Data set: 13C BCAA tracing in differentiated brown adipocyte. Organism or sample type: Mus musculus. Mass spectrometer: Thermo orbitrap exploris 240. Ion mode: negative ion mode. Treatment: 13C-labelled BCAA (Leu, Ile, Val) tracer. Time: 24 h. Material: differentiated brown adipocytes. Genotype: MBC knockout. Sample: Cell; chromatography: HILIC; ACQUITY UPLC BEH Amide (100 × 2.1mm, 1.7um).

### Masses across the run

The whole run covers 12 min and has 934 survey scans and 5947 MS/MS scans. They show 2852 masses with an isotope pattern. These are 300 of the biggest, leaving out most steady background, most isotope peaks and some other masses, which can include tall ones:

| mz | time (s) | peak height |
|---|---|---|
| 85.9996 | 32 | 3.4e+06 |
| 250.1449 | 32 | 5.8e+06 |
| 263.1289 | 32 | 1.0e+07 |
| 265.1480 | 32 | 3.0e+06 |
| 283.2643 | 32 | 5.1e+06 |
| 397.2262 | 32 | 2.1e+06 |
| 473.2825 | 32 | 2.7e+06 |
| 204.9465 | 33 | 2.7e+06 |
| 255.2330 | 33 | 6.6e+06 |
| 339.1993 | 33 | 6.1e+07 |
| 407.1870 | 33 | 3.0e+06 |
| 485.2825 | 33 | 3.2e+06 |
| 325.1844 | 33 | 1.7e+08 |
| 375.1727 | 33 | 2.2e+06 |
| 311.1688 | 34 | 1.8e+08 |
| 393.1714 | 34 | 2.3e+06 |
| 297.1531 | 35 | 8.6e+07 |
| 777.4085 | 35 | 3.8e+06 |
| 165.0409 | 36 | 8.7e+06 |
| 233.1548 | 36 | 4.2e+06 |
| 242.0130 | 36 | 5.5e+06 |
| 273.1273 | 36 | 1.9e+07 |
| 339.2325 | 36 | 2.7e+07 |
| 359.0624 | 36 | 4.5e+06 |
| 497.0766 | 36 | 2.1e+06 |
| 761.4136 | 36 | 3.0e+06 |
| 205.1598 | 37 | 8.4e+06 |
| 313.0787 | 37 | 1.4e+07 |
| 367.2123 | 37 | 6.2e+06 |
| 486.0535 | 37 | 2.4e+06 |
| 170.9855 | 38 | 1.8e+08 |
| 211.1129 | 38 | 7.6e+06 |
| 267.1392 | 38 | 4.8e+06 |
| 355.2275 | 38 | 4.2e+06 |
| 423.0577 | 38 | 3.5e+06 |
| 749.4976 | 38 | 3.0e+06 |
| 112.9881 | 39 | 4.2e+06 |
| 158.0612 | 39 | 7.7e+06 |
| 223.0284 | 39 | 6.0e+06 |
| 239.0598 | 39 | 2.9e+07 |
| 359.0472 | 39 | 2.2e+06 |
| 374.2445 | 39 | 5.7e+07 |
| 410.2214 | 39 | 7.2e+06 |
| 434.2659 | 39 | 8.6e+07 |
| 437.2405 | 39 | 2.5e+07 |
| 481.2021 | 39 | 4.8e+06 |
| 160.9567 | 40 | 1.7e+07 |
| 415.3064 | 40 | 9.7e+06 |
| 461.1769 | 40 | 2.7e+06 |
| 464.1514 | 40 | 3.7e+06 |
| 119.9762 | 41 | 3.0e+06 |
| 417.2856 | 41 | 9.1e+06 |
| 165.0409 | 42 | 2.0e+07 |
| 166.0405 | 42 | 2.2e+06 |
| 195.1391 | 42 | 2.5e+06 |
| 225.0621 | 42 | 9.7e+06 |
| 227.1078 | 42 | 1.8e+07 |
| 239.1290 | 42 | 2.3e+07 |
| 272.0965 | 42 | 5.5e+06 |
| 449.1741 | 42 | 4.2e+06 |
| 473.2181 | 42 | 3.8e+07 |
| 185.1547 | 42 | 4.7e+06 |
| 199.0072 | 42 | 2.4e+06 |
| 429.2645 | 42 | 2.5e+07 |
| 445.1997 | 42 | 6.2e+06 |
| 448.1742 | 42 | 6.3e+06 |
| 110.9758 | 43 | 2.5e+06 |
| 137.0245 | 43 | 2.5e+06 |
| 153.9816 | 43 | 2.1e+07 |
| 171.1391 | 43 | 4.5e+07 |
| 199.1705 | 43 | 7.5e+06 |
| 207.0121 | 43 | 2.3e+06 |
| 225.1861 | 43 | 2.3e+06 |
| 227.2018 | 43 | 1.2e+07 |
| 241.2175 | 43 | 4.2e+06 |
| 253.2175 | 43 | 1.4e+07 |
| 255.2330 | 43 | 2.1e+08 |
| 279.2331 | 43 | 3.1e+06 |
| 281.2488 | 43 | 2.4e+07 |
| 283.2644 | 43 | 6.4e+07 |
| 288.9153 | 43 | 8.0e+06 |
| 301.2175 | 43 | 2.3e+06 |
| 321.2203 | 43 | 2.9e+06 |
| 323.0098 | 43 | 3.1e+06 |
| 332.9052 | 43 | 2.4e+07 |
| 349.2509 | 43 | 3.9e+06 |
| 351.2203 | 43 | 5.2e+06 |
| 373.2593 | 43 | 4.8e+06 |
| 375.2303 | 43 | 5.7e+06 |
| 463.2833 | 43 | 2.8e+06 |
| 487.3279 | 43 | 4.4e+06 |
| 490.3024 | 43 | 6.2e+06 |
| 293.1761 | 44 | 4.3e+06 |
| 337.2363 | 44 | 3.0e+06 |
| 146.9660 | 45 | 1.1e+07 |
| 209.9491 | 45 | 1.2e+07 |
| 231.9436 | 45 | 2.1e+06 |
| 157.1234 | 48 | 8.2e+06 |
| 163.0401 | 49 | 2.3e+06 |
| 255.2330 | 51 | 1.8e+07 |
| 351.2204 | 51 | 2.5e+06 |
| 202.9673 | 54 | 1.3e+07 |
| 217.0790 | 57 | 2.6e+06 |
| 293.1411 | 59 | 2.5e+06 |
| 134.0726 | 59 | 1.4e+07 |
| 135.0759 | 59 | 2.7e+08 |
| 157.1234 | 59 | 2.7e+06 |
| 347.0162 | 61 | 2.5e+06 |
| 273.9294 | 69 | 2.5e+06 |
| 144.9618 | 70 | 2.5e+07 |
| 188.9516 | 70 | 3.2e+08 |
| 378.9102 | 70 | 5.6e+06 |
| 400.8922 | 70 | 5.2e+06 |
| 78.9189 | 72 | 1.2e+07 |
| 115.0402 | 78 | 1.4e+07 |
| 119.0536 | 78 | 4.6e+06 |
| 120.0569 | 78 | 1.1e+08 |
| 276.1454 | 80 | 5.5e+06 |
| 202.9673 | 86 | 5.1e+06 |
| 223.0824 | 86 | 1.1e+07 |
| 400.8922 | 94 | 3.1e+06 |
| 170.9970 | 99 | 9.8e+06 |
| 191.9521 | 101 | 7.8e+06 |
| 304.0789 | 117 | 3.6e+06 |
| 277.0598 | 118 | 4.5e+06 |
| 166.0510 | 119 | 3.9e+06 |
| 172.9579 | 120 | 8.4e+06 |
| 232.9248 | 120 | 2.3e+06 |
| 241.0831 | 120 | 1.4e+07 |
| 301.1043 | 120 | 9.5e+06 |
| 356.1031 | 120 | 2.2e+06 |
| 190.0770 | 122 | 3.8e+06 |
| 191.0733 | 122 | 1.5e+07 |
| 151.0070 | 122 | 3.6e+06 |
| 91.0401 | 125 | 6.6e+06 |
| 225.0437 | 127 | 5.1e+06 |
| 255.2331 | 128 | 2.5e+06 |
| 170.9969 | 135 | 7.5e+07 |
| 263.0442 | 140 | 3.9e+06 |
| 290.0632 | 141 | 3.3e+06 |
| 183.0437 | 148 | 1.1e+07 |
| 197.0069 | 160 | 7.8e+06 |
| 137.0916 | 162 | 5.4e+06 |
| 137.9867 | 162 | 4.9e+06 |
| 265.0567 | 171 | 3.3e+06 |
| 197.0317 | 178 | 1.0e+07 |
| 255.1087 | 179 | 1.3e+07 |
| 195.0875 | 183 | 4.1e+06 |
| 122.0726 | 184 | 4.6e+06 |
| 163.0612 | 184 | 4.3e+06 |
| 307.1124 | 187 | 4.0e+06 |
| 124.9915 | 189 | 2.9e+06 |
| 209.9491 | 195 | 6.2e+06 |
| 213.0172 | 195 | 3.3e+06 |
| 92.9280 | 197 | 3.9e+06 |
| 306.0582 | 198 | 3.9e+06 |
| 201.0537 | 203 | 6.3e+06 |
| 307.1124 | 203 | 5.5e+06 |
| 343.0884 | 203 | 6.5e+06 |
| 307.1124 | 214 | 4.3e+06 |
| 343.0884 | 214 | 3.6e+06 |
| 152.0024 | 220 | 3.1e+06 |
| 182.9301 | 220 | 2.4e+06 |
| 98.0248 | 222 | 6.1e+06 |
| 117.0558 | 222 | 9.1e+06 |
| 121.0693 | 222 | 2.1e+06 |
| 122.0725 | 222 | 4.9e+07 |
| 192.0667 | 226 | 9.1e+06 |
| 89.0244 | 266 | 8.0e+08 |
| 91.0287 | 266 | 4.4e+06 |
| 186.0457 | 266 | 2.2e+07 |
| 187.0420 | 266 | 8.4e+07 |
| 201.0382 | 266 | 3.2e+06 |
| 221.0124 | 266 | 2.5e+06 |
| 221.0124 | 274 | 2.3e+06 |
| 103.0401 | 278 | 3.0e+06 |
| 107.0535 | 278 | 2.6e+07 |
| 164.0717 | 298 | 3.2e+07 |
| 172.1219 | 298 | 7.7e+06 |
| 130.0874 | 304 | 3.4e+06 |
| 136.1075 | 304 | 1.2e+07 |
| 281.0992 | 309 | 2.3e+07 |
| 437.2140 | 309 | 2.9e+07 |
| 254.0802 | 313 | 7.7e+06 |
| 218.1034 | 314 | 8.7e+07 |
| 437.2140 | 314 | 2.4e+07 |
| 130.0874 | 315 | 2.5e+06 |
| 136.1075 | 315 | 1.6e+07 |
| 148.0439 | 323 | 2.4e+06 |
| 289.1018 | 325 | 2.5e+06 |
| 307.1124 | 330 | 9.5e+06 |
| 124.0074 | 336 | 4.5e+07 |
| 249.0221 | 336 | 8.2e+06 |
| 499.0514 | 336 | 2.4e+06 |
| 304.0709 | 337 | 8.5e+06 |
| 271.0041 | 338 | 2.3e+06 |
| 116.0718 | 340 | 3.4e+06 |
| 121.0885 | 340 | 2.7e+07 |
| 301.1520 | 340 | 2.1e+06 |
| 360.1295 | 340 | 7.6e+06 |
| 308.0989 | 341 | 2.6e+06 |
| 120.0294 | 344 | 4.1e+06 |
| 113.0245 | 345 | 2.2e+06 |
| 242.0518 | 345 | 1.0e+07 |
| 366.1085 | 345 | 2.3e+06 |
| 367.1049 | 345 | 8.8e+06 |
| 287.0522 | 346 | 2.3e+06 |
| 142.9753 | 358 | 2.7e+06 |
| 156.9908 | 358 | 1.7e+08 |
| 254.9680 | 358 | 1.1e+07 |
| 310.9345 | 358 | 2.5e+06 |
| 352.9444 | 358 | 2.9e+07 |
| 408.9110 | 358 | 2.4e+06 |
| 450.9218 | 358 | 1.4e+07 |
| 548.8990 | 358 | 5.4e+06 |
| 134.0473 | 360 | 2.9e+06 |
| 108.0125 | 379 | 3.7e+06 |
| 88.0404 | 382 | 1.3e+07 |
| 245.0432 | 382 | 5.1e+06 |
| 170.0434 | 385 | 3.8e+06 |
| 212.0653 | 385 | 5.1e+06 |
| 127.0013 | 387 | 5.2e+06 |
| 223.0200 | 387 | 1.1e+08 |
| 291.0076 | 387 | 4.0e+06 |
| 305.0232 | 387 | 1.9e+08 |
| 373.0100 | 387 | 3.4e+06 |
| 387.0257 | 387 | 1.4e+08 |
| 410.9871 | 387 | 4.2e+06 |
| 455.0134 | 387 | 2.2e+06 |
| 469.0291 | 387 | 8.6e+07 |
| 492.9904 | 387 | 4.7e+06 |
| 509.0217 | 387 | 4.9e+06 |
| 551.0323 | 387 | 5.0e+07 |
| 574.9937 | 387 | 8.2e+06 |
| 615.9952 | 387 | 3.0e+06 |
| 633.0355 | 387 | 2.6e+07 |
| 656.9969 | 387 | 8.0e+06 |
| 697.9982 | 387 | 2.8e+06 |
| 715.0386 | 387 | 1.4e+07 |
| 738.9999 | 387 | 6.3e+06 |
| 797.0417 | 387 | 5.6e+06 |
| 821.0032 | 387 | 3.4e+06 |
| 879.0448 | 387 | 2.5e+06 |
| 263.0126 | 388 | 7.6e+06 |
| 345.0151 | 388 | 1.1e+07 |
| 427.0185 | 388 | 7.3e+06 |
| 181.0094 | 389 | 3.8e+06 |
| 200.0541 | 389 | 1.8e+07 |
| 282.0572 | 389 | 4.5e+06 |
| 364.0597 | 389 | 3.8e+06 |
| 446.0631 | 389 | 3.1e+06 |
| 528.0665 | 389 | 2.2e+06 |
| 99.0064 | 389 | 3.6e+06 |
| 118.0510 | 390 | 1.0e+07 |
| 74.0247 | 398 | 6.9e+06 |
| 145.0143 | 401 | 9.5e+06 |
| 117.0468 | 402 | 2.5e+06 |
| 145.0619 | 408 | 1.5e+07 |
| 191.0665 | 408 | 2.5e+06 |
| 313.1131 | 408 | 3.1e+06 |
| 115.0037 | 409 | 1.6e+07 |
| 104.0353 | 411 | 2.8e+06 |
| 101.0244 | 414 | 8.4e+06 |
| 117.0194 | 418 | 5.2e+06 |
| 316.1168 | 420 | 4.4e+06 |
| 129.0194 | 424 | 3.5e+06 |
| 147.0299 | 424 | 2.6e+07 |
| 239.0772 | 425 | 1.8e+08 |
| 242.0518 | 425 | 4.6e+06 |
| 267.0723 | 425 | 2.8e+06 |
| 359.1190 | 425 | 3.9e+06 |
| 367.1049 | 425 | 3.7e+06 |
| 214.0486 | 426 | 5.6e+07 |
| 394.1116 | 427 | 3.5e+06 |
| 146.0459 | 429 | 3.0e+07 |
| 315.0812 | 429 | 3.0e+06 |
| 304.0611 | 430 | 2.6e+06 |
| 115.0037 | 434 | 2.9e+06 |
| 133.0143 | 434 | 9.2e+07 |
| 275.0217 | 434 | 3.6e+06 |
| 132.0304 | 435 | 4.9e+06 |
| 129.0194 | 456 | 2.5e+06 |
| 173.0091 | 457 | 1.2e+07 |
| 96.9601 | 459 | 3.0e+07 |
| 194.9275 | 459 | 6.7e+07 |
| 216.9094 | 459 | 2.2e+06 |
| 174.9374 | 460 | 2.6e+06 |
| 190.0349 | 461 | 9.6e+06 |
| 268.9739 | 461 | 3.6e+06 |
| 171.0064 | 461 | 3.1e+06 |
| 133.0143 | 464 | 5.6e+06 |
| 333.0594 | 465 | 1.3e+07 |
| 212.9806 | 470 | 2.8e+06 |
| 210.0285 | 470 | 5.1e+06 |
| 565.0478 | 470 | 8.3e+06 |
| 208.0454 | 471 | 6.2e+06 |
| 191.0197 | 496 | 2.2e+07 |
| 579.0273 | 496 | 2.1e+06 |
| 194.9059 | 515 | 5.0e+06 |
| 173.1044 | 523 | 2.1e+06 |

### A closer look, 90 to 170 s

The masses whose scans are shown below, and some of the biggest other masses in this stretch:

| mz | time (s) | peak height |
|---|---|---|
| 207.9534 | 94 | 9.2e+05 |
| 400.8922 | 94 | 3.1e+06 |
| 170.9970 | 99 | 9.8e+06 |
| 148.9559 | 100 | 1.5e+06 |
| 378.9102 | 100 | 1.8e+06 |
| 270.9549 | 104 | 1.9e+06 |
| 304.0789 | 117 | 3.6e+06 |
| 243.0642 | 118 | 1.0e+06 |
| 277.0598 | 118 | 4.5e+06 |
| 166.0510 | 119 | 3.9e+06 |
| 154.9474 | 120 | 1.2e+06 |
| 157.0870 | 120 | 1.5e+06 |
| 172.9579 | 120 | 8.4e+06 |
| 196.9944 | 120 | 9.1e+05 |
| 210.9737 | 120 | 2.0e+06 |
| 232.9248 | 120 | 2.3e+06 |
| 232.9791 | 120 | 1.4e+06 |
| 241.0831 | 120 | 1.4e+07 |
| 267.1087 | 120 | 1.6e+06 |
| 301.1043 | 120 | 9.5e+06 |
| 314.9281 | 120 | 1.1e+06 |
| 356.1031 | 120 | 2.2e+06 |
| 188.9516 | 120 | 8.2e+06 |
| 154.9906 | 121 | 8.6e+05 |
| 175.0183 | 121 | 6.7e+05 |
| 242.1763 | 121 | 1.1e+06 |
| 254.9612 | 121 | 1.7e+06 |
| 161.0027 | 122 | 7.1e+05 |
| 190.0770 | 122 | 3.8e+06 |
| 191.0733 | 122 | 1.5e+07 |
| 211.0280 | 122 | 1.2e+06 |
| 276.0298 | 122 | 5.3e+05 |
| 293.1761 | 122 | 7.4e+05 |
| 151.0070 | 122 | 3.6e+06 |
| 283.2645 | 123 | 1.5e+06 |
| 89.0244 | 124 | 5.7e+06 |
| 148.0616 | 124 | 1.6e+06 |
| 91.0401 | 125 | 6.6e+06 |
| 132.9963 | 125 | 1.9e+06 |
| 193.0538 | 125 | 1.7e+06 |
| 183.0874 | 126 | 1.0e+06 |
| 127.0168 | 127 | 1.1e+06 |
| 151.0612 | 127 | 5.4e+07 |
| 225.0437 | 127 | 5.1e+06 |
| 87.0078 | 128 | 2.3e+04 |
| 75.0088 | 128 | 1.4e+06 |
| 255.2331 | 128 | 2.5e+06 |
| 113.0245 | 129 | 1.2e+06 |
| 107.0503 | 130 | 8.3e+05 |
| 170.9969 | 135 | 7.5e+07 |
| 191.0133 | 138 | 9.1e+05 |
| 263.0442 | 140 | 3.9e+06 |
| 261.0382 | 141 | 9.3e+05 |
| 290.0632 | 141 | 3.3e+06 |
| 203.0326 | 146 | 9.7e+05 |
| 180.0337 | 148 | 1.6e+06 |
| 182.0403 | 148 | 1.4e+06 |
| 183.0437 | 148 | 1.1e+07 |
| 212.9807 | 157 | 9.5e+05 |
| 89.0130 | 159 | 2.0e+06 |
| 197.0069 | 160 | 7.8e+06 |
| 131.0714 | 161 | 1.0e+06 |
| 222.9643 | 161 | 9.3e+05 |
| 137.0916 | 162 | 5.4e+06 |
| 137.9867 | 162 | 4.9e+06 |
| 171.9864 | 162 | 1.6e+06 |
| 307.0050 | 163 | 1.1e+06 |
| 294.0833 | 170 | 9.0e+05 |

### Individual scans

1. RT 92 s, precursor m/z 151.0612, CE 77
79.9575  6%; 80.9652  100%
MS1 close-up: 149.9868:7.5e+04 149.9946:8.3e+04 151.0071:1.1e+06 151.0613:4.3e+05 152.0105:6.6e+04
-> Best ion formula, uncertain: C5H11O5-. Some main peaks are unassigned, so the spectrum may be mixed. The spectrum may be mixed.

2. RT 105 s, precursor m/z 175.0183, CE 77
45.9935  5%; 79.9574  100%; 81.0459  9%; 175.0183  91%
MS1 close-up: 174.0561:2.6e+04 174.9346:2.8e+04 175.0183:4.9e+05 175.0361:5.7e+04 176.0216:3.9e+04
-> C5H7N2O3S-; most likely C5H8N2O3S as [M-H]-. No structure assigned.
Structure candidates for C5H8N2O3S [M-H]-, most likely first:
- Cc1nccn1CS(=O)(=O)O (in silico): 0.14
- Cn1ccnc1CS(=O)(=O)O (in silico): 0.03
- not listed: 0.83
Peak assignments:
- 81.0459: C4H5N2- loss of CH2O3S
- 175.0183: precursor

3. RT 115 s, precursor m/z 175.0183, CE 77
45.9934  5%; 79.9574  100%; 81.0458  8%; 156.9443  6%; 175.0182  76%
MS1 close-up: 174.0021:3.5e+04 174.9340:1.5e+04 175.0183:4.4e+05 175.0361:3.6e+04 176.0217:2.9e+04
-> C5H7N2O3S-; most likely C5H8N2O3S as [M-H]-. No structure assigned.
Structure candidates for C5H8N2O3S [M-H]-, most likely first:
- Cc1nccn1CS(=O)(=O)O (in silico): 0.14
- Cn1ccnc1CS(=O)(=O)O (in silico): 0.03
- not listed: 0.83
Peak assignments:
- 81.0458: C4H5N2- loss of CH2O3S
- 175.0182: precursor

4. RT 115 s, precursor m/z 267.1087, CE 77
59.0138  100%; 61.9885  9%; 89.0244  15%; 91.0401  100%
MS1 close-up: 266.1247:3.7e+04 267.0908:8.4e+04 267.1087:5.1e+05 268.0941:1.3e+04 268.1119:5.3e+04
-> Best ion formula, uncertain: C10H19O8-.
Peak assignments:
- 59.0138: C2H3O2-
- 89.0244: C3H5O3-
- 91.0401: C3H7O3-

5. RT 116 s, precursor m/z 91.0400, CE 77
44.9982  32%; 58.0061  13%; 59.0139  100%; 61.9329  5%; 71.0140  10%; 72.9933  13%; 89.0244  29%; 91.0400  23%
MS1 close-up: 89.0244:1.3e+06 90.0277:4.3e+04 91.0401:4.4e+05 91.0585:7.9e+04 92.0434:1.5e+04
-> Ion formula C3H7O3-; adduct and structure open. Likely class: Organooxygen compounds.
Peak assignments:
- 44.9982: CHO2- loss of C2H6O
- 59.0139: C2H3O2- loss of CH4O
- 91.0400: precursor

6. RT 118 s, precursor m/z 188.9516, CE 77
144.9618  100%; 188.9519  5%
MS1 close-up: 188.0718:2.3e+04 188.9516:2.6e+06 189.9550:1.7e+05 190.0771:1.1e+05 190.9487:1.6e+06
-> C7H3Cl2O2-; most likely C7H4Cl2O2 as [M-H]-. No structure assigned.
Structure candidates for C7H4Cl2O2 [M-H]-, most likely first:
- 2,4-Dichlorobenzoic acid, O=C(O)c1ccc(Cl)cc1Cl: 0.21
- 3,4-dichlorobenzoic acid, O=C(O)c1ccc(Cl)c(Cl)c1: 0.07
- 2,5-dichlorobenzoic acid, O=C(O)c1cc(Cl)ccc1Cl: 0.07
- 2,6-dichlorobenzoic acid, O=C(O)c1c(Cl)cccc1Cl: 0.05
- 2,3-dichlorobenzoic acid, O=C(O)c1cccc(Cl)c1Cl: 0.03
- not listed: 0.57
Peak assignments:
- 144.9618: C6H3Cl2- loss of CO2
- 188.9519: precursor

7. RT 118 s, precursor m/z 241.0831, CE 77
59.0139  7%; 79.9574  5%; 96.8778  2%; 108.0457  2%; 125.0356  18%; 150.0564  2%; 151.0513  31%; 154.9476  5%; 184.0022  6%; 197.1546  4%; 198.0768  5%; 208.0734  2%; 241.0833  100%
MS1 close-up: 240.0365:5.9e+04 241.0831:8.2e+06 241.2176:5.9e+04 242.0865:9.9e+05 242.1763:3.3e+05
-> Level 3: C10H14N2O5 | [M-H]- | Thymidine or isomer | Cc1cn(C2CC(O)C(CO)O2)c(=O)[nH]c1=O. Compound class: Nucleosides, nucleotides, and analogues > Pyrimidine nucleosides.
Peak assignments:
- 108.0457: C6H6NO-
- 125.0356: C5H5N2O2-
- 150.0564: C8H8NO2- loss of C2H5NO3
- 151.0513: C7H7N2O2- loss of C3H6O3
- 198.0768: C9H12NO4- loss of HNCO
- 241.0833: precursor

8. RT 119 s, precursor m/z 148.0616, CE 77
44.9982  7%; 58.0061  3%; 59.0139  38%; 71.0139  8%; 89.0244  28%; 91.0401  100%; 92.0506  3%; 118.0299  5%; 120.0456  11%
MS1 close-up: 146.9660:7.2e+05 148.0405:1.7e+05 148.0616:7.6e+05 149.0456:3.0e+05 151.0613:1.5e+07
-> C5H10NO4-; most likely C5H11NO4 as [M-H]-. No structure assigned.
Structure candidates for C5H11NO4 [M-H]-, most likely first:
- N-(2,3-dihydroxypropoxymethyl)formamide, O=CNCOCC(O)CO: 0.17
- 2,3-dihydroxypropyl N-methylcarbamate, CNC(=O)OCC(O)CO: 0.06
- 1,3-dihydroxypropan-2-yl N-methylcarbamate, CNC(=O)OC(CO)CO: 0.06
- not listed: 0.71
Peak assignments:
- 44.9982: CHO2-
- 59.0139: C2H3O2- loss of C3H7NO2
- 71.0139: C3H3O2- loss of C2H7NO2
- 89.0244: C3H5O3- loss of C2H5NO
- 91.0401: C3H7O3- loss of C2H3NO

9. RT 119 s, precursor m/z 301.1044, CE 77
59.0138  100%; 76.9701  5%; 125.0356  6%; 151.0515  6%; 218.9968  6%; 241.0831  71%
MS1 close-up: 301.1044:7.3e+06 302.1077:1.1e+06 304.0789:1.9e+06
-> Comes out with scan 7, and the two masses fit one molecule, C10H14N2O5, as [M-H]- there and [M+CH3COO]- here. So this ion is probably C12H17N2O7-.
Peak assignments:
- 59.0138: C2H3O2-
- 125.0356: C5H5N2O2-
- 151.0515: C7H7N2O2-
- 241.0831: C10H13N2O5- loss of C2H4O2

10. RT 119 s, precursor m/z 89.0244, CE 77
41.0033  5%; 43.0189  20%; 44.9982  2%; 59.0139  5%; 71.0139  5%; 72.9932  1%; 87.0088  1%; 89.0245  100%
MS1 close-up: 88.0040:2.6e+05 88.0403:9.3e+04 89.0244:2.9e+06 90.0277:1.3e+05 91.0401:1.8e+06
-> Ion formula C3H5O3-; adduct and structure open. Possibly formed in the source.
Peak assignments:
- 41.0033: C2HO- loss of CH4O2
- 43.0189: C2H3O- loss of CH2O2
- 44.9982: CHO2- loss of C2H4O
- 59.0139: C2H3O2- loss of CH2O
- 71.0139: C3H3O2- loss of H2O
- 89.0245: precursor

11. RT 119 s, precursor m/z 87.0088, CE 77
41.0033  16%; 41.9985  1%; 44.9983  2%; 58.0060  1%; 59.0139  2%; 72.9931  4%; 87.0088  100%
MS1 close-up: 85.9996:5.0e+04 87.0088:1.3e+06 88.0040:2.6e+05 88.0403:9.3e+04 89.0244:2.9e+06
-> Ion formula C3H3O3-; adduct and structure open. Possibly formed in the source.
Peak assignments:
- 41.0033: C2HO- loss of CH2O2
- 44.9983: CHO2- loss of C2H2O
- 59.0139: C2H3O2- loss of CO
- 72.9931: C2HO3- loss of CH2
- 87.0088: precursor

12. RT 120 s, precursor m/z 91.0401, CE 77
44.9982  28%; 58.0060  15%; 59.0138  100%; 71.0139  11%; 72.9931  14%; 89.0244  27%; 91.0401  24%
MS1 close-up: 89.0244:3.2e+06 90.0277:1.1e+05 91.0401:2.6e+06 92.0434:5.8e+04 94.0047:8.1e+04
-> Ion formula C3H7O3-; adduct and structure open. Likely class: Organooxygen compounds.
Peak assignments:
- 44.9982: CHO2- loss of C2H6O
- 59.0138: C2H3O2- loss of CH4O
- 91.0401: precursor

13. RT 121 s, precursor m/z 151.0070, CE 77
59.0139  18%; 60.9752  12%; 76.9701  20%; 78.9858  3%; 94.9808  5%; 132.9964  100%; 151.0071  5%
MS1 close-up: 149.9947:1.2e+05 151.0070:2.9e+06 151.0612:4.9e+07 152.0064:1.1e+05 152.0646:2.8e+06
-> Ion formula C4H7O4S-; adduct and structure open.
Peak assignments:
- 59.0139: C2H3O2- loss of C2H4O2S
- 60.9752: CHOS- loss of C3H6O3
- 76.9701: CHO2S- loss of C3H6O2
- 94.9808: CH3O3S- loss of C3H4O
- 132.9964: C4H5O3S- loss of H2O
- 151.0071: precursor

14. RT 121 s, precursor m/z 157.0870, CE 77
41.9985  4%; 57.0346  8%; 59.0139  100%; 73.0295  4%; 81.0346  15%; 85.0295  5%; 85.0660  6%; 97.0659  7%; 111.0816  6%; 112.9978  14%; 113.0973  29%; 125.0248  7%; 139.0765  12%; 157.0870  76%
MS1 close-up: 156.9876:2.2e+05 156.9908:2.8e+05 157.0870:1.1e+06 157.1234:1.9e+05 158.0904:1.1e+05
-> Ion formula C8H13O3-; adduct and structure open.
Peak assignments:
- 57.0346: C3H5O-
- 59.0139: C2H3O2- loss of C6H10O
- 73.0295: C3H5O2- loss of C5H8O
- 81.0346: C5H5O- loss of C3H8O2
- 85.0295: C4H5O2- loss of C4H8O
- 85.0660: C5H9O- loss of C3H4O2
- 97.0659: C6H9O- loss of C2H4O2
- 111.0816: C7H11O- loss of CH2O2
- 113.0973: C7H13O- loss of CO2
- 139.0765: C8H11O2- loss of H2O
- 157.0870: precursor

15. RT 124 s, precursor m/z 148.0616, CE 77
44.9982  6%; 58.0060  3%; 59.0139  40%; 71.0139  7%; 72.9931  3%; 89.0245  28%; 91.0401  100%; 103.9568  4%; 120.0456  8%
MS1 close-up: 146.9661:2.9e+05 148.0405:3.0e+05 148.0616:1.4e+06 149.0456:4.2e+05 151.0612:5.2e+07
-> C5H10NO4-; most likely C5H11NO4 as [M-H]-. No structure assigned.
Structure candidates for C5H11NO4 [M-H]-, most likely first:
- N-(2,3-dihydroxypropoxymethyl)formamide, O=CNCOCC(O)CO: 0.17
- 2,3-dihydroxypropyl N-methylcarbamate, CNC(=O)OCC(O)CO: 0.06
- 1,3-dihydroxypropan-2-yl N-methylcarbamate, CNC(=O)OC(CO)CO: 0.06
- not listed: 0.71
Peak assignments:
- 44.9982: CHO2-
- 59.0139: C2H3O2- loss of C3H7NO2
- 71.0139: C3H3O2- loss of C2H7NO2
- 89.0245: C3H5O3- loss of C2H5NO
- 91.0401: C3H7O3- loss of C2H3NO

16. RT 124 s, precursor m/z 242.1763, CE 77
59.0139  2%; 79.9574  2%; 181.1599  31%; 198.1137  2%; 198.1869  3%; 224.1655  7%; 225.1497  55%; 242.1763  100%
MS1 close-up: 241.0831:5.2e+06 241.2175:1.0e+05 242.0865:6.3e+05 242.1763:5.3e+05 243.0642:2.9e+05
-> C13H24NO3-; most likely C13H25NO3 as [M-H]-. No structure assigned. Likely class: Fatty Acyls.
Structure candidates for C13H25NO3 [M-H]-, most likely first:
- 13-amino-13-oxotridecanoic acid, NC(=O)CCCCCCCCCCCC(=O)O (in silico): 0.17
- not listed: 0.83
Peak assignments:
- 59.0139: C2H3O2-
- 181.1599: C12H21O- loss of CH3NO2
- 198.1137: C10H16NO3- loss of C3H8
- 198.1869: C12H24NO- loss of CO2
- 224.1655: C13H22NO2- loss of H2O
- 225.1497: C13H21O3- loss of NH3
- 242.1763: precursor

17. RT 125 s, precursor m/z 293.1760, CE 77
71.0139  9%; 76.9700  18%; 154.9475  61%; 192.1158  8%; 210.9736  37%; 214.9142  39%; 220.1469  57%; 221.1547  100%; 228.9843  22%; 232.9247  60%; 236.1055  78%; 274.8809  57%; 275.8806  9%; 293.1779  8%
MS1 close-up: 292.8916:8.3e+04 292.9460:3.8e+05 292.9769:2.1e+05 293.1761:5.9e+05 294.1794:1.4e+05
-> Best ion formula, uncertain: C17H25O4-. The call may need more than this one scan. Some main peaks are unassigned, so the spectrum may be mixed. The spectrum may be mixed.

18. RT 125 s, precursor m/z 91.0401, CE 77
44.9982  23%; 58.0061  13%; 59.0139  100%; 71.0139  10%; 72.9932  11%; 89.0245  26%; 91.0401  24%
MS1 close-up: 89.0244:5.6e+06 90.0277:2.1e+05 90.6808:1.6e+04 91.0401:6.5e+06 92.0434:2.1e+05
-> Ion formula C3H7O3-; adduct and structure open. Likely class: Organooxygen compounds.
Peak assignments:
- 44.9982: CHO2- loss of C2H6O
- 59.0139: C2H3O2- loss of CH4O
- 91.0401: precursor

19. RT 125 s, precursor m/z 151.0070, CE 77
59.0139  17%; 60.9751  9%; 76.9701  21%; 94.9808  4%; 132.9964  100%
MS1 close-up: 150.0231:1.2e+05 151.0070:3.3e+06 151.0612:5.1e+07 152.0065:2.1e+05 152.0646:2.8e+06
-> Ion formula C4H7O4S-; adduct and structure open.
Peak assignments:
- 59.0139: C2H3O2- loss of C2H4O2S
- 60.9751: CHOS- loss of C3H6O3
- 76.9701: CHO2S- loss of C3H6O2
- 132.9964: C4H5O3S- loss of H2O

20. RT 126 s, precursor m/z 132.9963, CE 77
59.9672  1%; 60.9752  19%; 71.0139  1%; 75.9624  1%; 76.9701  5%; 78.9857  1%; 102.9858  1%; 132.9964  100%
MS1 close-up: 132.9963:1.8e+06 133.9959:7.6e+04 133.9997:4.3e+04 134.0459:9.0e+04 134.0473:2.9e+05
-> Elutes with scan 13, and together they fit one molecule, C4H8O4S, as [M-H]- there and [M-H-H2O]- here. That would make the ion C4H5O3S-.
Peak assignments:
- 60.9752: CHOS- loss of C3H4O2
- 71.0139: C3H3O2- loss of CH2OS
- 76.9701: CHO2S- loss of C3H4O
- 78.9857: CH3O2S- loss of C3H2O
- 102.9858: C3H3O2S- loss of CH2O
- 132.9964: precursor

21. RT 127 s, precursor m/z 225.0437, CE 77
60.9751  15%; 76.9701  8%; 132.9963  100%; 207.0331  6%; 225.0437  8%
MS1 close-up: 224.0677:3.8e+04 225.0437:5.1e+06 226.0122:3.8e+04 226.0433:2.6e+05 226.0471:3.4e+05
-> C7H13O6S-; most likely C7H14O6S as [M-H]-. No structure assigned.
Peak assignments:
- 60.9751: CHOS-
- 76.9701: CHO2S-
- 132.9963: C4H5O3S- loss of C3H8O3
- 207.0331: C7H11O5S- loss of H2O
- 225.0437: precursor

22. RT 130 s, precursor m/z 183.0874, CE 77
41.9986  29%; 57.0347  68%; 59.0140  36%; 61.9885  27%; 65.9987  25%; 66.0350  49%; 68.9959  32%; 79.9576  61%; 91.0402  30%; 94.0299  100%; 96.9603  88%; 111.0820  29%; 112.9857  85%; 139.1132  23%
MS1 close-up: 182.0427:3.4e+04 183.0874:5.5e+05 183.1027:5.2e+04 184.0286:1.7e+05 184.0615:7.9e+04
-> Ion formula C6H15O6-; adduct and structure open. Another ion of the same compound would help confirm this. Some main peaks are unassigned, so the spectrum may be mixed.

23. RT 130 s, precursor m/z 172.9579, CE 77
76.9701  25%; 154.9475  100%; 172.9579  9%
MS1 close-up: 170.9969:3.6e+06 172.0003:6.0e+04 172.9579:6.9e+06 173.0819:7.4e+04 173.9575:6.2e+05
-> Likely inorganic or metal-containing ion.

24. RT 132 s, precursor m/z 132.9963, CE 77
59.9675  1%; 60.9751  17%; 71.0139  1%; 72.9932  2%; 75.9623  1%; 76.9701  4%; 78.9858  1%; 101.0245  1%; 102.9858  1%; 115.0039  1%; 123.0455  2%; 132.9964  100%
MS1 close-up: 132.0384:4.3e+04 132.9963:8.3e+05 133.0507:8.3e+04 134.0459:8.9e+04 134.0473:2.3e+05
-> Appears at about the same time as scan 21, which has this ion among its fragments, so it may be a piece broken off in the ion source. Going by this scan only: Best ion formula, uncertain: C4H5O3S-.
Peak assignments:
- 60.9751: CHOS- loss of C3H4O2
- 71.0139: C3H3O2- loss of CH2OS
- 72.9932: C2HO3- loss of C2H4S
- 76.9701: CHO2S- loss of C3H4O
- 78.9858: CH3O2S- loss of C3H2O
- 101.0245: C4H5O3- loss of S
- 102.9858: C3H3O2S- loss of CH2O
- 132.9964: precursor

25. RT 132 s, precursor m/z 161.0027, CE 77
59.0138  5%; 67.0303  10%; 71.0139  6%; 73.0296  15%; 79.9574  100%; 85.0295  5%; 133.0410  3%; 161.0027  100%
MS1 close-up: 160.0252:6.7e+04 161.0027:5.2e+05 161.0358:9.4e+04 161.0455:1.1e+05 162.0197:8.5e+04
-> Ion formula C4H5N2O3S-; adduct and structure open.
Peak assignments:
- 59.0138: C2H3O2-
- 67.0303: C3H3N2- loss of CH2O3S
- 71.0139: C3H3O2- loss of CH2N2OS
- 73.0296: C3H5O2- loss of CN2OS
- 85.0295: C4H5O2- loss of N2OS
- 161.0027: precursor

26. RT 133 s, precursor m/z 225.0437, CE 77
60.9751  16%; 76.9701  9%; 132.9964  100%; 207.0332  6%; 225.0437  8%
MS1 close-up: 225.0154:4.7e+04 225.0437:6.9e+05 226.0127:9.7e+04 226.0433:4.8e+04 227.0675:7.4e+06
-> C7H13O6S-; most likely C7H14O6S as [M-H]-. No structure assigned.
Peak assignments:
- 60.9751: CHOS-
- 76.9701: CHO2S-
- 132.9964: C4H5O3S- loss of C3H8O3
- 207.0332: C7H11O5S- loss of H2O
- 225.0437: precursor

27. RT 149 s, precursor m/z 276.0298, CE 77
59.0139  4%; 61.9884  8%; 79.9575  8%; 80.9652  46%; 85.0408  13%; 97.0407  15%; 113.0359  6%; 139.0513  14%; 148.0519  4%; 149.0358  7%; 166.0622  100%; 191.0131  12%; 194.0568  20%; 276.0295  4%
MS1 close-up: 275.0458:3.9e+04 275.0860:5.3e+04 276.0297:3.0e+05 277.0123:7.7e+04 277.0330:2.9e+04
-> Ion formula C8H10N3O6S-; adduct and structure open. Likely class: Carboxylic acids and derivatives.
Peak assignments:
- 80.9652: HO3S-
- 85.0408: C3H5N2O-
- 97.0407: C4H5N2O-
- 113.0359: C4H5N2O2-
- 139.0513: C6H7N2O2-
- 149.0358: C7H5N2O2-
- 166.0622: C7H8N3O2-
- 191.0131: C5H7N2O4S- loss of C3H3NO2
- 194.0568: C8H8N3O3- loss of H2O3S
- 276.0295: precursor

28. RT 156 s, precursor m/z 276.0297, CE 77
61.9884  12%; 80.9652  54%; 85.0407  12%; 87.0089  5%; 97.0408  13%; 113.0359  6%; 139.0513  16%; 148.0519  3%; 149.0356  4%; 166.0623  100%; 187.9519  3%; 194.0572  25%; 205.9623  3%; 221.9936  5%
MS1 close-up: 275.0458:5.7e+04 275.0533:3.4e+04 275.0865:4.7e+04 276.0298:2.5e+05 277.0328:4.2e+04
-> Ion formula C8H10N3O6S-; adduct and structure open. Likely class: Carboxylic acids and derivatives.
Peak assignments:
- 80.9652: HO3S-
- 85.0407: C3H5N2O-
- 87.0089: C3H3O3-
- 97.0408: C4H5N2O-
- 113.0359: C4H5N2O2-
- 139.0513: C6H7N2O2-
- 166.0623: C7H8N3O2-
- 194.0572: C8H8N3O3- loss of H2O3S

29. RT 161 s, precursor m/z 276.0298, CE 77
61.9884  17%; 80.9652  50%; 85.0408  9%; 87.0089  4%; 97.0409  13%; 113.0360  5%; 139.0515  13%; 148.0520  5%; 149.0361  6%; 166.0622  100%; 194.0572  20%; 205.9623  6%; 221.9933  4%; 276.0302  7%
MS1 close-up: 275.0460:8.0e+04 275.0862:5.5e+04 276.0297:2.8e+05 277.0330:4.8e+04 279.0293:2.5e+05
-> Ion formula C8H10N3O6S-; adduct and structure open. Likely class: Carboxylic acids and derivatives.
Peak assignments:
- 80.9652: HO3S-
- 85.0408: C3H5N2O-
- 97.0409: C4H5N2O-
- 113.0360: C4H5N2O2-
- 139.0515: C6H7N2O2-
- 148.0520: C7H6N3O-
- 149.0361: C7H5N2O2-
- 166.0622: C7H8N3O2-
- 194.0572: C8H8N3O3- loss of H2O3S
- 276.0302: precursor

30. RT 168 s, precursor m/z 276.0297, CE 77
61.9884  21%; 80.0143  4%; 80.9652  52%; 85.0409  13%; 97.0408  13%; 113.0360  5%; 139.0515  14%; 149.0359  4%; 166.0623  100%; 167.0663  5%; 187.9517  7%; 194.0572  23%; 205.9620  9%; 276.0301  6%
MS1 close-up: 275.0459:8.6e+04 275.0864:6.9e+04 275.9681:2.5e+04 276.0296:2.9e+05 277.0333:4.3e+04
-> Ion formula C8H10N3O6S-; adduct and structure open. Likely class: Carboxylic acids and derivatives.
Peak assignments:
- 80.0143: C4H2NO-
- 80.9652: HO3S-
- 85.0409: C3H5N2O-
- 97.0408: C4H5N2O-
- 113.0360: C4H5N2O2-
- 139.0515: C6H7N2O2-
- 149.0359: C7H5N2O2-
- 166.0623: C7H8N3O2-
- 194.0572: C8H8N3O3- loss of H2O3S
- 276.0301: precursor

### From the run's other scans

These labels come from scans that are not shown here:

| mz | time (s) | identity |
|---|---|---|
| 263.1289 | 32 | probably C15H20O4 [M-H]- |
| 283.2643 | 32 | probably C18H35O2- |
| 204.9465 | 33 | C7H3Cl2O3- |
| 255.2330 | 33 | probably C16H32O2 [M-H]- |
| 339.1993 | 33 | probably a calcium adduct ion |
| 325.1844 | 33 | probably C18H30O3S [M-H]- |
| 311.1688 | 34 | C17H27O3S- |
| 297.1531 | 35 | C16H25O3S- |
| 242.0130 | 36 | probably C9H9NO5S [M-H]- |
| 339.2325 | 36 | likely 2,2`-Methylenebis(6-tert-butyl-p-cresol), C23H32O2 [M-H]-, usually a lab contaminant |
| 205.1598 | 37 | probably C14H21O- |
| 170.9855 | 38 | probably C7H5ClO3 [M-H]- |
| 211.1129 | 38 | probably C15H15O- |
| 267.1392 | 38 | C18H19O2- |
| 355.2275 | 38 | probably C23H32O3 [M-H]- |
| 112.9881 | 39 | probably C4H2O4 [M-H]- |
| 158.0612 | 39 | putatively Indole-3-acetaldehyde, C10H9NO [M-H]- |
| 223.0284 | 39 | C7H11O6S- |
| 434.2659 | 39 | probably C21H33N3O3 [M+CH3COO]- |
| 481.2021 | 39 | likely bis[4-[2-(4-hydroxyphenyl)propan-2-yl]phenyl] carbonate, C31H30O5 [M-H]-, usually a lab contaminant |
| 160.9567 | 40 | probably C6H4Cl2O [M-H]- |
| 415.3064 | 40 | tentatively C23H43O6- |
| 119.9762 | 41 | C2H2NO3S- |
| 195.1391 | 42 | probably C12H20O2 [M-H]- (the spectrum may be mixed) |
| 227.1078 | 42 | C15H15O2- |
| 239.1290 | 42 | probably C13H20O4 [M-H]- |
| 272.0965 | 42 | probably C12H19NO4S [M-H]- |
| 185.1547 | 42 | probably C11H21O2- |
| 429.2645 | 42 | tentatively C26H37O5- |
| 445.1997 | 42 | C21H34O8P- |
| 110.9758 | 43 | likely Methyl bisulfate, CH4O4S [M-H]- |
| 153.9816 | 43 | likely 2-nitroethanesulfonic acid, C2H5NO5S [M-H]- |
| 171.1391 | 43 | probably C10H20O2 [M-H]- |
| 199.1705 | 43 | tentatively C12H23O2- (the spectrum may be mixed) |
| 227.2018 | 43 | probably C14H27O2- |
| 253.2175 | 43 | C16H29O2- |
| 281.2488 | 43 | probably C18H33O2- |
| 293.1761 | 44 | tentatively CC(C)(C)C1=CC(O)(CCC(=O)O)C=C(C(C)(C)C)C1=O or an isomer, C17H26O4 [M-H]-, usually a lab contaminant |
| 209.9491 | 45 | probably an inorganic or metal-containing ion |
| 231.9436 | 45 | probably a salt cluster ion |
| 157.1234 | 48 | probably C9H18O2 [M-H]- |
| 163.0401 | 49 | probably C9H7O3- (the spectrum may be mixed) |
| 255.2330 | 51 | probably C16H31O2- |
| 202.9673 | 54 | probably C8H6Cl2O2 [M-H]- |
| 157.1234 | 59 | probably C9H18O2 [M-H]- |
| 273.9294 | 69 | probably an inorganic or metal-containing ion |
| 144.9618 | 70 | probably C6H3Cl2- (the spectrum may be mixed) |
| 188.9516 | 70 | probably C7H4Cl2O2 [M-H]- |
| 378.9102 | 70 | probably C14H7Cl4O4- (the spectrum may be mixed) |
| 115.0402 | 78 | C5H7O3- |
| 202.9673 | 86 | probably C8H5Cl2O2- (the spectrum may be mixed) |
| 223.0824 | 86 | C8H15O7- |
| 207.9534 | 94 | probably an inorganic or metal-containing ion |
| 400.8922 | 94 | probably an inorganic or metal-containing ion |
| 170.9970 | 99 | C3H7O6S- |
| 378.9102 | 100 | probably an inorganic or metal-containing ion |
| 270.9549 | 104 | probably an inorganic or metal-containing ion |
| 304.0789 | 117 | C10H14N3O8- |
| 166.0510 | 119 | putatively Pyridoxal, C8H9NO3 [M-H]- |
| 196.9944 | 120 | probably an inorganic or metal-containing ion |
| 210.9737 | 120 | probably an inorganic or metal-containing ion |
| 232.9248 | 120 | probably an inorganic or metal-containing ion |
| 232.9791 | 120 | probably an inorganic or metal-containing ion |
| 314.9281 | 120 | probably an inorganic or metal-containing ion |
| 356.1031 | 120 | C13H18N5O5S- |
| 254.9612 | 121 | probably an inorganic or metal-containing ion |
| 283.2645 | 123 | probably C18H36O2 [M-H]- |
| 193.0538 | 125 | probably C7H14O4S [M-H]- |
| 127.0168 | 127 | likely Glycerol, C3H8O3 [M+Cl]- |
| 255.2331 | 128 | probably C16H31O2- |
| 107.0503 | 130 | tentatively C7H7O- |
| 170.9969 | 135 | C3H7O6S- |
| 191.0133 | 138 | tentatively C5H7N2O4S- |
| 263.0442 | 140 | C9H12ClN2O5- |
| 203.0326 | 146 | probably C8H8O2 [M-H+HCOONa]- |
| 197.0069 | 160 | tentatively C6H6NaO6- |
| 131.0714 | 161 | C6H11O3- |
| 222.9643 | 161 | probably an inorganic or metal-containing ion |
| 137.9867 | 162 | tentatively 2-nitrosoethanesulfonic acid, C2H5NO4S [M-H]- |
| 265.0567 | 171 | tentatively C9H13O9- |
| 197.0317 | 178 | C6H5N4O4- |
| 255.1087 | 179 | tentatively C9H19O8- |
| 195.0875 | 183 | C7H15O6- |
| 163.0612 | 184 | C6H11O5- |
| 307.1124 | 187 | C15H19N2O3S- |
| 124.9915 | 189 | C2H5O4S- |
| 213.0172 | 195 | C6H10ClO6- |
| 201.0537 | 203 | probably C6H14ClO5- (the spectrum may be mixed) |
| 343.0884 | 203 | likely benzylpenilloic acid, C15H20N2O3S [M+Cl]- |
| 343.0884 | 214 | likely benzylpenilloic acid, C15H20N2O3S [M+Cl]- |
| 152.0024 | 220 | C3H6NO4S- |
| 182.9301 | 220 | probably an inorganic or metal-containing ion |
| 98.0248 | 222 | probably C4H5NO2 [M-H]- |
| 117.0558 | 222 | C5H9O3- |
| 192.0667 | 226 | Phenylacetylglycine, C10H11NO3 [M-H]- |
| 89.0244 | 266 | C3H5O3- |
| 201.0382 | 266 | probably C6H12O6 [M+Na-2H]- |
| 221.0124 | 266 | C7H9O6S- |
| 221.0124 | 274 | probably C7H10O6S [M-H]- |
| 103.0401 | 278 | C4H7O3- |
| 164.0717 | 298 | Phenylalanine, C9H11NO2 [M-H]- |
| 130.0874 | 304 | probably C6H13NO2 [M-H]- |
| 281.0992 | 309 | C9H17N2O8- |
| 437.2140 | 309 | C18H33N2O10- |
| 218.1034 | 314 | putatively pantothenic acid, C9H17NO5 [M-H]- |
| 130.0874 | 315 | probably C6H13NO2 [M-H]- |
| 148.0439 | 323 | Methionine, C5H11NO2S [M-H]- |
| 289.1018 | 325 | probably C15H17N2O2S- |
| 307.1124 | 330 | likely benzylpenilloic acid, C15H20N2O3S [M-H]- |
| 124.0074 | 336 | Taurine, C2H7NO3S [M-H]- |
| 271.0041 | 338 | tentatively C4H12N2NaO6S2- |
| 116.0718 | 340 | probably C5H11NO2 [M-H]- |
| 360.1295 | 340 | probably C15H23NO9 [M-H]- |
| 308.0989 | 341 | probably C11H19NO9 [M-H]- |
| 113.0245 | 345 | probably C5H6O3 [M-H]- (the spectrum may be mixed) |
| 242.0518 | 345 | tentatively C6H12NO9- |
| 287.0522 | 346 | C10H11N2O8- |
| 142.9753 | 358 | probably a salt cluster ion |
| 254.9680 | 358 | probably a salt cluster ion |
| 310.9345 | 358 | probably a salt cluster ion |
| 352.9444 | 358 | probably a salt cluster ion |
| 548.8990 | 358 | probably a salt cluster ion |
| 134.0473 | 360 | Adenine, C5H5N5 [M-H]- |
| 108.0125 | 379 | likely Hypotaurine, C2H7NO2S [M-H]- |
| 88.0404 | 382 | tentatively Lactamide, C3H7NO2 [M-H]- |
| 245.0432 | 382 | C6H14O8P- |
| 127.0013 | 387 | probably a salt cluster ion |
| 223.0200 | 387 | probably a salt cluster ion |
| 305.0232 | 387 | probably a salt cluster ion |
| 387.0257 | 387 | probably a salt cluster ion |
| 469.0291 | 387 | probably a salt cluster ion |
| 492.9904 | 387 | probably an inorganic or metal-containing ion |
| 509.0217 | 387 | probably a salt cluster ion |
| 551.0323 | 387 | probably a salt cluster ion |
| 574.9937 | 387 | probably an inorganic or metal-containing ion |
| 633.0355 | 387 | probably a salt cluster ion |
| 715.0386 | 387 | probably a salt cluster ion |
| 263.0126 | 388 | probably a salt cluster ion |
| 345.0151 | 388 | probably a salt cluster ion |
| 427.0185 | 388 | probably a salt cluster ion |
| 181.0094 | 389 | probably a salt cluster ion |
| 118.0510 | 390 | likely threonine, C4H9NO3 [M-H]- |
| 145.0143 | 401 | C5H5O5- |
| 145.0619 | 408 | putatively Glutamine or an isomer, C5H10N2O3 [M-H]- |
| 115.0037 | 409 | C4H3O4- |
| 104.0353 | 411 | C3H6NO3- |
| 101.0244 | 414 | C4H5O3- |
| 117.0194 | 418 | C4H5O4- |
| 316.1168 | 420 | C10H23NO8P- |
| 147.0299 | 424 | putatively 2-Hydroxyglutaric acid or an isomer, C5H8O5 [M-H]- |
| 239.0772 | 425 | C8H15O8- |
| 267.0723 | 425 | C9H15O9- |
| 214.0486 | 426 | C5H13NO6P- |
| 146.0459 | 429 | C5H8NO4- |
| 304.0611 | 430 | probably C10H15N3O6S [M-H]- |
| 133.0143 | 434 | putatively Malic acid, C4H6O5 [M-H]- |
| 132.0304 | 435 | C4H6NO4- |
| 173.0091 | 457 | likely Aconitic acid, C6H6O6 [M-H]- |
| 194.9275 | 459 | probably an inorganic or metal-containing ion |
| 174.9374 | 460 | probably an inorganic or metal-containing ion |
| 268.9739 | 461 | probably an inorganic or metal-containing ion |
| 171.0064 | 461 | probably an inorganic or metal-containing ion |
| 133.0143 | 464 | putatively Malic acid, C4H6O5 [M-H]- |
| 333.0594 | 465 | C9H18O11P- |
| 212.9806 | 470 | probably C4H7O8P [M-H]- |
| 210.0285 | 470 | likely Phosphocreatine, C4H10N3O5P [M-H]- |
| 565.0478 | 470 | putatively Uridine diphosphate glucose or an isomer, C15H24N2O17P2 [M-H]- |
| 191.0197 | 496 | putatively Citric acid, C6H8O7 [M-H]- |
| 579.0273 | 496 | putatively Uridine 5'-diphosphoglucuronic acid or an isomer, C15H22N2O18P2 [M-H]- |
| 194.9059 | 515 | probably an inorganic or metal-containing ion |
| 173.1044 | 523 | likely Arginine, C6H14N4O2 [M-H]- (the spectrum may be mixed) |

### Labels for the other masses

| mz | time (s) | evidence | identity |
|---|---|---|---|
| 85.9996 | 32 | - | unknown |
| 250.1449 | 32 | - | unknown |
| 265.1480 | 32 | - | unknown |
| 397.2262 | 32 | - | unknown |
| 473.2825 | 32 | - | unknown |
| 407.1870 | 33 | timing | probably [M-H+CH3COONa]- of the molecule that gives 325.1844 (C18H30O3S) |
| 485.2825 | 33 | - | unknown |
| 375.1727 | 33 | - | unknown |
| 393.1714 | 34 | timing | probably [M-H+HCOONa]- of the molecule that gives 325.1844 (C18H30O3S) |
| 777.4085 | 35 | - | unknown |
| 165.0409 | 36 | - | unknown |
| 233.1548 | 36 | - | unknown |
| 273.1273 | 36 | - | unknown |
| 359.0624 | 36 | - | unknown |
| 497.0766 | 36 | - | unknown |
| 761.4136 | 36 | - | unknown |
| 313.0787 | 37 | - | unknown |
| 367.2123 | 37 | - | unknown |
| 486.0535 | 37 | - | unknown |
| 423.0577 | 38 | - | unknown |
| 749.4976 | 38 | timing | probably [2M-H]- of the molecule that gives 434.2659 (C21H33N3O3) |
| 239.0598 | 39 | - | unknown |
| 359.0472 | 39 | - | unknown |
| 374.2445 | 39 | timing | probably [M-H]- of the molecule that gives 434.2659 (C21H33N3O3) |
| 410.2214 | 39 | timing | probably [M+Cl]- of the molecule that gives 434.2659 (C21H33N3O3) |
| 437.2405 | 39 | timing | probably [M+NO3]- of the molecule that gives 434.2659 (C21H33N3O3) |
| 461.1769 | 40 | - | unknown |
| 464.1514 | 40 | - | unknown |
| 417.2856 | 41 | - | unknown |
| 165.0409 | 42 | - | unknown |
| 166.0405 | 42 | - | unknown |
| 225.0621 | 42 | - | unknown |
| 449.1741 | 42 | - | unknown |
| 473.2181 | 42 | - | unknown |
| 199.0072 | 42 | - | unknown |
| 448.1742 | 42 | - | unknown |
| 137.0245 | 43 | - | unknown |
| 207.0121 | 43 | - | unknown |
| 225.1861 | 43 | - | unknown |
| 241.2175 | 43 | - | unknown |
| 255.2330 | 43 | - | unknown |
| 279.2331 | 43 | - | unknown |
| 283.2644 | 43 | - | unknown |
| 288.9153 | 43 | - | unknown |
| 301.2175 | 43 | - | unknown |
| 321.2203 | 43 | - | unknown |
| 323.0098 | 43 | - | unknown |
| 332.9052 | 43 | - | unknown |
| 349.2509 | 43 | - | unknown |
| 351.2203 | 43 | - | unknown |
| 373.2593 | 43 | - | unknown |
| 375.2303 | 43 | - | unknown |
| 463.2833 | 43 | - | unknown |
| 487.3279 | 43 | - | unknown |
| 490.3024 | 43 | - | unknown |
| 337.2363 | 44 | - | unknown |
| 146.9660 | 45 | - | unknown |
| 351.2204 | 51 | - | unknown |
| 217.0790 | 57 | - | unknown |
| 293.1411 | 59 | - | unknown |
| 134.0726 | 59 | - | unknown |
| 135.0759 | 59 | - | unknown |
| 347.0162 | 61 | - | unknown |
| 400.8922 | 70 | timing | probably [2M+Na-2H]- of the molecule that gives 188.9516 (C7H4Cl2O2) |
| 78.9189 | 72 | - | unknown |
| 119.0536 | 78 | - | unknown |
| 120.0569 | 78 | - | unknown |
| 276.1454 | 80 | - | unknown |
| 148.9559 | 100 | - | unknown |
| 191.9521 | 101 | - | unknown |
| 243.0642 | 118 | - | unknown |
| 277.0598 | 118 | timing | probably [M+Cl]- of the molecule that gives 241.0831 (tentatively Thymidine or an isomer) |
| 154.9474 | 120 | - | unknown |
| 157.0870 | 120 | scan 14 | C8H13O3- |
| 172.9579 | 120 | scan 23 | probably an inorganic or metal-containing ion |
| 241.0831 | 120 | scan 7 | tentatively Thymidine or an isomer, C10H14N2O5 [M-H]- |
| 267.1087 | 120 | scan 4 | tentatively C10H19O8- |
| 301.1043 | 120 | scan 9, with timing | probably [M+CH3COO]- of the molecule that gives 241.0831 (tentatively Thymidine or an isomer) |
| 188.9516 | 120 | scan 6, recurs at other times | probably C7H4Cl2O2 [M-H]- (perhaps background, or a peak's tail) |
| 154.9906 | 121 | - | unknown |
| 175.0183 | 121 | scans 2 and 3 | probably C5H8N2O3S [M-H]- |
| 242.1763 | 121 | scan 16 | probably C13H25NO3 [M-H]- |
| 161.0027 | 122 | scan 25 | C4H5N2O3S- |
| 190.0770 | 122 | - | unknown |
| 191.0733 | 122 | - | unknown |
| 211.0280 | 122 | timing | probably [M+CH3COO]- of the molecule that gives 151.0070 (C4H8O4S) |
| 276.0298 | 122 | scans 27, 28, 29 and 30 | C8H10N3O6S- |
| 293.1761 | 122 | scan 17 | tentatively C17H25O4- (the spectrum may be mixed) |
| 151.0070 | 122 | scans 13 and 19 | C4H7O4S-, which with 211.0280 fits [M-H]- of C4H8O4S |
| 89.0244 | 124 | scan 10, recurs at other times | C3H5O3- (perhaps background, or a peak's tail) |
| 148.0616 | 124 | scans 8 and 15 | probably C5H11NO4 [M-H]- |
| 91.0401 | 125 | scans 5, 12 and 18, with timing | probably [M-H]- of the molecule that gives 127.0168 (likely Glycerol) |
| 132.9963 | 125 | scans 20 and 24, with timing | C4H5O3S-, probably an in-source fragment of the molecule that gives 225.0437 (C7H14O6S) |
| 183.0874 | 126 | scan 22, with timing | probably [2M-H]- of the molecule that gives 127.0168 (likely Glycerol) |
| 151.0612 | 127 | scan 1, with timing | probably [M+CH3COO]- of the molecule that gives 127.0168 (likely Glycerol) |
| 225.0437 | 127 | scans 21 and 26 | probably C7H14O6S [M-H]- |
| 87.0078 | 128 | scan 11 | C3H3O3- |
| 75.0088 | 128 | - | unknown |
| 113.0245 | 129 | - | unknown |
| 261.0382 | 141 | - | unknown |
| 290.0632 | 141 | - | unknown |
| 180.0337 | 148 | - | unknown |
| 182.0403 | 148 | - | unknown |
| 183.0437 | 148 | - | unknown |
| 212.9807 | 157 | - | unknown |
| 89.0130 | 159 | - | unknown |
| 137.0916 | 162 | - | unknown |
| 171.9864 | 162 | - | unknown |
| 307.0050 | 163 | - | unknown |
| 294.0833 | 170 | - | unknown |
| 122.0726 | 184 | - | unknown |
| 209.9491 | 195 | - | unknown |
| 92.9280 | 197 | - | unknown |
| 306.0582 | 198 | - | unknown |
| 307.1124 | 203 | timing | probably [M-H]- of the molecule that gives 343.0884 (likely benzylpenilloic acid) |
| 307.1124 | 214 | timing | probably [M-H]- of the molecule that gives 343.0884 (likely benzylpenilloic acid) |
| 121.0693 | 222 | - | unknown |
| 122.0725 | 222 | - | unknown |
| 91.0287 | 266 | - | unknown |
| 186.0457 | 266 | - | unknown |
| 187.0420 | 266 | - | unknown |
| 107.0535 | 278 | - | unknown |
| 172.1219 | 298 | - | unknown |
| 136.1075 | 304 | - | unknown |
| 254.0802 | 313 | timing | probably [M+Cl]- of the molecule that gives 218.1034 (putatively pantothenic acid) |
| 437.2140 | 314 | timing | probably [2M-H]- of the molecule that gives 218.1034 (putatively pantothenic acid) |
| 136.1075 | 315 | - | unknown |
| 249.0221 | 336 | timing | probably [2M-H]- of the molecule that gives 124.0074 (Taurine) |
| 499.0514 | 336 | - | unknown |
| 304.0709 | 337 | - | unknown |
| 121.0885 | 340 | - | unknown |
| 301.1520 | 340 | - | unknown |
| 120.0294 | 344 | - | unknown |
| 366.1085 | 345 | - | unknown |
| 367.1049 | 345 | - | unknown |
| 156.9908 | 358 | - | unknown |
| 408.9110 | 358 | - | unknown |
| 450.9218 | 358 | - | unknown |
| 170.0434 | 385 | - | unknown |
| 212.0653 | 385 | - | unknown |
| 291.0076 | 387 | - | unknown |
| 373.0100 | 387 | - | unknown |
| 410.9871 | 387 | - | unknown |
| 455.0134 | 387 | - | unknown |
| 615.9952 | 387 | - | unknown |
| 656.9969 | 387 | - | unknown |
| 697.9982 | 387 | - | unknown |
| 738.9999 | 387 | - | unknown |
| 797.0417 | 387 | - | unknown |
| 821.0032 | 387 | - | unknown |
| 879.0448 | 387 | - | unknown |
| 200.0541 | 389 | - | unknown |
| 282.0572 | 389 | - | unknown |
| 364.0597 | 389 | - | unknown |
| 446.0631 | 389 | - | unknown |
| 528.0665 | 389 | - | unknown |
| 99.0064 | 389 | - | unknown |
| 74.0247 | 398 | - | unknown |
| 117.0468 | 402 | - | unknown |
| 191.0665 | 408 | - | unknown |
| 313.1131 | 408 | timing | probably [2M+Na-2H]- of the molecule that gives 145.0619 (putatively Glutamine or an isomer) |
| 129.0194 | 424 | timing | probably [M-H-H2O]- of the molecule that gives 147.0299 (putatively 2-Hydroxyglutaric acid or an isomer) |
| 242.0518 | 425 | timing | probably [M+NO3]- of the molecule that gives 239.0772 (C6H12O6) |
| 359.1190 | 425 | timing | probably [2M-H]- of the molecule that gives 239.0772 (C6H12O6) |
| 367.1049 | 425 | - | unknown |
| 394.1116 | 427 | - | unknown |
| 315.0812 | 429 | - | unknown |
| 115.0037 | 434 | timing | probably [M-H-H2O]- of the molecule that gives 133.0143 (putatively Malic acid) |
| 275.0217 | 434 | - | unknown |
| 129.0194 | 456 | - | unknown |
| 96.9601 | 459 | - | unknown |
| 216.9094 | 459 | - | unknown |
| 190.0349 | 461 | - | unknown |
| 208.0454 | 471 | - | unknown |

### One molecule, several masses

- At 33 s, 3 masses probably come from one molecule, C18H30O3S: 325.1844 [M-H]-, 393.1714 [M-H+HCOONa]- and 407.1870 [M-H+CH3COONa]-.
- At 39 s, 5 masses probably come from one molecule, C21H33N3O3: 434.2659 [M+CH3COO]-, 374.2445 [M-H]-, 410.2214 [M+Cl]-, 437.2405 [M+NO3]- and 749.4976 [2M-H]-.
- At 70 s, 2 masses probably come from one molecule, C7H4Cl2O2: 188.9516 [M-H]- and 400.8922 [2M+Na-2H]-.
- At 120 s, 3 masses probably come from one molecule, tentatively Thymidine or an isomer (C10H14N2O5): 241.0831 [M-H]-, 301.1043 [M+CH3COO]- and 277.0598 [M+Cl]-.
- At 122 s, 2 masses probably come from one molecule, C4H8O4S: 151.0070 [M-H]- and 211.0280 [M+CH3COO]-.
- At 127 s, 4 masses probably come from one molecule, likely Glycerol (C3H8O3): 127.0168 [M+Cl]-, 91.0401 [M-H]-, 151.0612 [M+CH3COO]- and 183.0874 [2M-H]-.
- At 127 s, 2 masses probably come from one molecule, C7H14O6S: 225.0437 [M-H]- and 132.9963 fragment.
- At 203 s, 2 masses probably come from one molecule, likely benzylpenilloic acid (C15H20N2O3S): 343.0884 [M+Cl]- and 307.1124 [M-H]-.
- At 214 s, 2 masses probably come from one molecule, likely benzylpenilloic acid (C15H20N2O3S): 343.0884 [M+Cl]- and 307.1124 [M-H]-.
- At 314 s, 3 masses probably come from one molecule, putatively pantothenic acid (C9H17NO5): 218.1034 [M-H]-, 254.0802 [M+Cl]- and 437.2140 [2M-H]-.
- At 336 s, 2 masses probably come from one molecule, Taurine (C2H7NO3S): 124.0074 [M-H]- and 249.0221 [2M-H]-.
- At 408 s, 2 masses probably come from one molecule, putatively Glutamine or an isomer (C5H10N2O3): 145.0619 [M-H]- and 313.1131 [2M+Na-2H]-.
- At 424 s, 2 masses probably come from one molecule, putatively 2-Hydroxyglutaric acid or an isomer (C5H8O5): 147.0299 [M-H]- and 129.0194 [M-H-H2O]-.
- At 425 s, 3 masses probably come from one molecule, C6H12O6: 239.0772 [M+CH3COO]-, 242.0518 [M+NO3]- and 359.1190 [2M-H]-.
- At 434 s, 2 masses probably come from one molecule, putatively Malic acid (C4H6O5): 133.0143 [M-H]- and 115.0037 [M-H-H2O]-.